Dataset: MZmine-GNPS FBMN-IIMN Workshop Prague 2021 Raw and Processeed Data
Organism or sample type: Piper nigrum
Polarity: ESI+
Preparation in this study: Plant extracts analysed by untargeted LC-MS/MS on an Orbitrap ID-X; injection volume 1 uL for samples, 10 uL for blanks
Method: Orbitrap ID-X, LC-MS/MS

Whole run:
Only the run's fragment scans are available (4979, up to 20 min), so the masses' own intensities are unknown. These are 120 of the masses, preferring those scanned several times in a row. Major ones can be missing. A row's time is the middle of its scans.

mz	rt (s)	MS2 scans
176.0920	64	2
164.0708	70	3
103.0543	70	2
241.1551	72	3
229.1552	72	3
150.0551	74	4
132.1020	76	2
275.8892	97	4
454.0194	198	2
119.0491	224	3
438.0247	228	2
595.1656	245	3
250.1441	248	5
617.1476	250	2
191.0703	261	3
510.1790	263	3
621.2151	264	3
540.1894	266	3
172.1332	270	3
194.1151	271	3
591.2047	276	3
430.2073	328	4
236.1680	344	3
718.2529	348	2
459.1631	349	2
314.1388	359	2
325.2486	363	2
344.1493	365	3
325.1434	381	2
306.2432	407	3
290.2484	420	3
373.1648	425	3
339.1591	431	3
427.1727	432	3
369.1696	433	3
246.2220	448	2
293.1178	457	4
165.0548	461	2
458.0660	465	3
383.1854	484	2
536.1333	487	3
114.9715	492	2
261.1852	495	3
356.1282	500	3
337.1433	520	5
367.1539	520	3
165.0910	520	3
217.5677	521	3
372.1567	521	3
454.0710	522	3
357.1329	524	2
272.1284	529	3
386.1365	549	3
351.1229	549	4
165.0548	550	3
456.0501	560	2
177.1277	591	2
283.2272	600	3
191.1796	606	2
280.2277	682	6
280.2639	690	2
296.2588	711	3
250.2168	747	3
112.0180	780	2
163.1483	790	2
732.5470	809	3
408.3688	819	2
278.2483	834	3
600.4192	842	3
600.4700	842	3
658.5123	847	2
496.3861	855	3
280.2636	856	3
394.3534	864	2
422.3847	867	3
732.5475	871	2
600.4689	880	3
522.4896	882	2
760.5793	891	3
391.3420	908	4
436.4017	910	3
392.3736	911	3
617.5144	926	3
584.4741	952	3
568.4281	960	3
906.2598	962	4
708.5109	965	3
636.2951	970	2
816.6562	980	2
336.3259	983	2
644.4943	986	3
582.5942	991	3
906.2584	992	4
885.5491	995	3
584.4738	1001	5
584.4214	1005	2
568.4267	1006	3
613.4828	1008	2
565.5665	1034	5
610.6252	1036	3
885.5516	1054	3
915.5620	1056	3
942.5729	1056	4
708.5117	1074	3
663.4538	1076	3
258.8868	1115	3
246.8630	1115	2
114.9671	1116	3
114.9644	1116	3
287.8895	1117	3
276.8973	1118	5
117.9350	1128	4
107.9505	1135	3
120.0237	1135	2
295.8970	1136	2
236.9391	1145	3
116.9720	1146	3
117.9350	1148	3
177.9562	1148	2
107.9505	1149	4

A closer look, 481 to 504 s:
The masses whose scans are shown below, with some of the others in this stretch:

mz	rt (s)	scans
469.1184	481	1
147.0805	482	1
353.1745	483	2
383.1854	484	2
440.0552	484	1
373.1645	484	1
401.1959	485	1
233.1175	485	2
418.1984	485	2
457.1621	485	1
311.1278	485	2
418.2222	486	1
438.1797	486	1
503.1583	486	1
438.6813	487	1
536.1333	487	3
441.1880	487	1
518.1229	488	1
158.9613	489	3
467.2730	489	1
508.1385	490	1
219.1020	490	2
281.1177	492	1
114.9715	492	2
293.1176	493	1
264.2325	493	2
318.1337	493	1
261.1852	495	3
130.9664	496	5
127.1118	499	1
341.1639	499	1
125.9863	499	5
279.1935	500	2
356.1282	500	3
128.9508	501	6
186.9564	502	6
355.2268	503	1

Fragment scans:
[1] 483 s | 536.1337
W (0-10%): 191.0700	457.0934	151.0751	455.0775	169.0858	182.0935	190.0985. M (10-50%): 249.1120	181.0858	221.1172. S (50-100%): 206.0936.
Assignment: Fragments with one fitting formula: 169.0858 C9H13O3+, 151.0751 C9H11O2+. Tentative formulas, best first: C31H22NO8+, score 0.48; C23H26N3O10S+, score 0.33.

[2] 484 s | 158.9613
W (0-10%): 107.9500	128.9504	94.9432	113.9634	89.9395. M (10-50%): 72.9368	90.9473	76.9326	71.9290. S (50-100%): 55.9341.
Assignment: Likely salt cluster ion. Estimated probability 0.80.

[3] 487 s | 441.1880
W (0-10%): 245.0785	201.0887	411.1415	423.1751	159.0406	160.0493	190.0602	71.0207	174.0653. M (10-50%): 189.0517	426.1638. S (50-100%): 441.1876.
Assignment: Likely formula C23H30O7 ([M+Na]+, ion C23H30NaO7+). Estimated probability 0.98.
Fragment ions: 441.1876: C23H30NaO7+ (precursor) | 426.1638: C22H27NaO7+• | 423.1751: C23H28NaO6+ (H2O lost) | 411.1415: C21H24NaO7+ (C2H6 lost) | 245.0785: C12H14NaO4+ | 201.0887: C11H14NaO2+ | 190.0602: C9H11NaO3+• | 189.0517: C9H10NaO3+ | 160.0493: C8H9NaO2+• | 159.0406: C8H8NaO2+

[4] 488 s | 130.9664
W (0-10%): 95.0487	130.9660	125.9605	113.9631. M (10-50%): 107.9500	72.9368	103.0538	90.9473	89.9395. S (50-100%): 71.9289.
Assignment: Likely inorganic or metal-containing ion. Estimated probability 0.80.

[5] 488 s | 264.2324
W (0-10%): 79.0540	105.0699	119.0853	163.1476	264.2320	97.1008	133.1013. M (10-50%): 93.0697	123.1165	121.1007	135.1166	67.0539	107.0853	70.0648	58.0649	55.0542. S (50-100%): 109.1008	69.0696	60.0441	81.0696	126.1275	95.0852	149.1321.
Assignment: Likely formula C17H29NO ([M+H]+, ion C17H30NO+). Estimated probability 0.87.
Possible structures for C17H29NO [M+H]+ (probability): N-[(2E,6E)-3,7,11-trimethyldodeca-2,6,10-trienyl]acetamide, CC(=O)NCC=C(C)CCC=C(C)CCC=C(C)C, p=6% | CC(C)=CCCC(C)=CCCC(C)=CC=NCCO, p=5% | other, p=89%
Fragment ions: 264.2320: C17H30NO+ (precursor) | 163.1476: C12H19+ | 149.1321: C11H17+ | 135.1166: C10H15+ | 133.1013: C10H13+ | 126.1275: C8H16N+ | 123.1165: C9H15+ | 121.1007: C9H13+ | 119.0853: C9H11+ | 109.1008: C8H13+ | 107.0853: C8H11+ | 105.0699: C8H9+ | 97.1008: C7H13+ | 95.0852: C7H11+ | 93.0697: C7H9+ | 81.0696: C6H9+ | 79.0540: C6H7+ | 70.0648: C4H8N+ | 69.0696: C5H9+ | 67.0539: C5H7+ | 60.0441: C2H6NO+ | 58.0649: C3H8N+ | 55.0542: C4H7+

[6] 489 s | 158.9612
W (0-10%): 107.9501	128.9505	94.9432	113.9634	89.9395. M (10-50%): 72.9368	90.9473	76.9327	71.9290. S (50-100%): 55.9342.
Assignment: Likely inorganic or metal-containing ion. Estimated probability 0.80.

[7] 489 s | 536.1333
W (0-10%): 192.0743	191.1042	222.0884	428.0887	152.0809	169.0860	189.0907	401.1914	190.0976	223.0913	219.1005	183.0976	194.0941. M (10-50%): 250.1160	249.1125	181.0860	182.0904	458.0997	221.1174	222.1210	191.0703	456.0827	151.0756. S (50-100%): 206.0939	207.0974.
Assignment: Fragments with one fitting formula: 169.0860 C9H13O3+, 152.0809 C7H10N3O+, 151.0756 C9H11O2+.

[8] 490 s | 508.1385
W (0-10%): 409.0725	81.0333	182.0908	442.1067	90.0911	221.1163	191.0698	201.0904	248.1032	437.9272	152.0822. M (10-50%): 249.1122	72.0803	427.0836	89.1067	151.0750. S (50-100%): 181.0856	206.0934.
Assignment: Fragments with one fitting formula: 90.0911 C4H12NO+, 89.1067 C4H13N2+, 81.0333 C5H5O+, 72.0803 C4H10N+. Tentative formulas, best first: C22H26N3O9S+, score 0.28.

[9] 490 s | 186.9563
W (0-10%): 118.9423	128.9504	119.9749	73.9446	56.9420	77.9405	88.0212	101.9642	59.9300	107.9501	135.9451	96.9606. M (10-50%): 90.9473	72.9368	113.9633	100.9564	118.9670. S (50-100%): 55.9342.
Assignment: Likely inorganic or metal-containing ion. Estimated probability 0.80.

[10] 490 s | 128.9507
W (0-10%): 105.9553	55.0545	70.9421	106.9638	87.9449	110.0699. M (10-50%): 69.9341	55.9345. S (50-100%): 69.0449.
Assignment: Not annotated.

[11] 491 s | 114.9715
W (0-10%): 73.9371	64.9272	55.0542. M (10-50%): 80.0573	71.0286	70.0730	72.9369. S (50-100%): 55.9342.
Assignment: Reads as iron adduct ion (FeC2H5NO+). Estimated probability 0.97.

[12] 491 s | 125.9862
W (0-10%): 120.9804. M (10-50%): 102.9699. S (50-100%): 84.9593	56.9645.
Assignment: Reads as calcium adduct ion (CaC3H4NO2+). Estimated probability 0.65.

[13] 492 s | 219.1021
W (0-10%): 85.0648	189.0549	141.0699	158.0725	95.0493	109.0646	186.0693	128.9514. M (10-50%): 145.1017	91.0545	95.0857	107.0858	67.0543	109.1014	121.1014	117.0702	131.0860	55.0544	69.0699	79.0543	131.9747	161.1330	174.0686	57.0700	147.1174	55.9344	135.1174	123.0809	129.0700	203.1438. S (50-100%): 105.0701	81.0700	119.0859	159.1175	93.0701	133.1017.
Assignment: Likely formula C13H14O3 ([M+H]+, ion C13H15O3+). Estimated probability 0.82.
Fragment ions: 189.0549: C11H9O3+ (C2H6 lost) | 145.1017: C11H13+ (C2H2O3 lost) | 141.0699: C11H9+ (C2H6O3 lost) | 135.1174: C10H15+ (C3O3 lost) | 133.1017: C10H13+ (C3H2O3 lost) | 131.0860: C10H11+ (C3H4O3 lost) | 129.0700: C10H9+ (C3H6O3 lost) | 123.0809: C8H11O+ (C5H4O2 lost) | 121.1014: C9H13+ (C4H2O3 lost) | 119.0859: C9H11+ | 117.0702: C9H9+ | 109.0646: C7H9O+ | 107.0858: C8H11+ | 105.0701: C8H9+ | 95.0857: C7H11+ | 95.0493: C6H7O+ | 93.0701: C7H9+ | 91.0545: C7H7+ | 85.0648: C5H9O+ | 81.0700: C6H9+ | 79.0543: C6H7+ | 69.0699: C5H9+ | 67.0543: C5H7+ | 57.0700: C4H9+ | 55.0544: C4H7+

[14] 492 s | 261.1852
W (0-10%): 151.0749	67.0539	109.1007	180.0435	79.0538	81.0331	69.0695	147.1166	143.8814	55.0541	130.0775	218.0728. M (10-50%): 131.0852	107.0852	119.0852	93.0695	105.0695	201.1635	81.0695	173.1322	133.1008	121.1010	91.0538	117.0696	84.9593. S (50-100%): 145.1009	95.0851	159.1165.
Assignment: The ion is C17H25O2+. Estimated probability 1.00. Class: Prenol lipids.
Fragment ions: 201.1635: C15H21+ (C2H4O2 lost) | 173.1322: C13H17+ (C4H8O2 lost) | 159.1165: C12H15+ | 151.0749: C9H11O2+ | 147.1166: C11H15+ | 145.1009: C11H13+ | 133.1008: C10H13+ | 131.0852: C10H11+ | 121.1010: C9H13+ | 119.0852: C9H11+ | 117.0696: C9H9+ | 109.1007: C8H13+ | 107.0852: C8H11+ | 105.0695: C8H9+ | 95.0851: C7H11+ | 93.0695: C7H9+ | 91.0538: C7H7+ | 81.0695: C6H9+ | 81.0331: C5H5O+ | 79.0538: C6H7+ | 69.0695: C5H9+ | 67.0539: C5H7+ | 55.0541: C4H7+

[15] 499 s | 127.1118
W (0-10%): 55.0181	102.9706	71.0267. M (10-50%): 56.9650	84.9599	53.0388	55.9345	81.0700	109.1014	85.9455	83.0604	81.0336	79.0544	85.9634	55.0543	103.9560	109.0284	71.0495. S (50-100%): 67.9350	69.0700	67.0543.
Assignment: The ion is C8H15O+. This ion alone may not settle the call.

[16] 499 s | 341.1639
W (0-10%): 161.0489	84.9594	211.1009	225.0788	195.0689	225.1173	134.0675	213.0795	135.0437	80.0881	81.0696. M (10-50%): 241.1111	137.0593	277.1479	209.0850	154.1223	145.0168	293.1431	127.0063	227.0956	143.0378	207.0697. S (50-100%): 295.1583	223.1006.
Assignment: Neutral losses: CH2O2 to 295.1583, CH2O2 + H2O to 277.1479. Fragments with one fitting formula: 154.1223 C9H16NO+, 81.0696 C6H9+. Tentative formulas, best first: C15H25N4O3S+, score 0.25.

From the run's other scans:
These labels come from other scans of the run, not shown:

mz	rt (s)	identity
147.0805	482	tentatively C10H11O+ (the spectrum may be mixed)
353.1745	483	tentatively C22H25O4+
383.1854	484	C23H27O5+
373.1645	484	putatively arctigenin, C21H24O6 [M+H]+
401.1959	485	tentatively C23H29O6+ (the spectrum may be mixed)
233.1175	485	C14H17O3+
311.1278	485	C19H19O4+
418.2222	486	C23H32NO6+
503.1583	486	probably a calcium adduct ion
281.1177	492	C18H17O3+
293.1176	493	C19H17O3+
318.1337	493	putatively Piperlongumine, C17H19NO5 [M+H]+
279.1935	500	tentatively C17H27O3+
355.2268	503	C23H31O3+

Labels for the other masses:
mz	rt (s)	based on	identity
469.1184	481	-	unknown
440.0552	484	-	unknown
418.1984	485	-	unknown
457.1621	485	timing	probably [M+K]+ of the molecule that gives 441.1880 (C23H30O7)
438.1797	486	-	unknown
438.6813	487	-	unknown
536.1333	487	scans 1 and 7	unknown
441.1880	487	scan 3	probably C23H30O7 [M+Na]+
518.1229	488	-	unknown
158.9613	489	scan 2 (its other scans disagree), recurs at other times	probably a salt cluster ion (perhaps background, or a peak's tail)
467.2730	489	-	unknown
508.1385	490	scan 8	unknown
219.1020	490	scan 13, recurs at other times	probably C13H14O3 [M+H]+ (perhaps background, or a peak's tail)
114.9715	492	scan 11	probably an iron adduct ion
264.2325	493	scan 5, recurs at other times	probably C17H29NO [M+H]+ (perhaps background, or a peak's tail)
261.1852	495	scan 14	C17H25O2+
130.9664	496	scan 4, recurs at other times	probably an inorganic or metal-containing ion (perhaps background, or a peak's tail)
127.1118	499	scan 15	probably C8H15O+
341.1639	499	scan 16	unknown
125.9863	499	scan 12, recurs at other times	probably a calcium adduct ion (perhaps background, or a peak's tail)
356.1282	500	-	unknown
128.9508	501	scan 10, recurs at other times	unknown (perhaps background, or a peak's tail)
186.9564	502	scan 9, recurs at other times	probably an inorganic or metal-containing ion (perhaps background, or a peak's tail)

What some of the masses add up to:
- At 487 s, 2 masses probably come from one molecule, C23H30O7: 441.1880 [M+Na]+ and 457.1621 [M+K]+.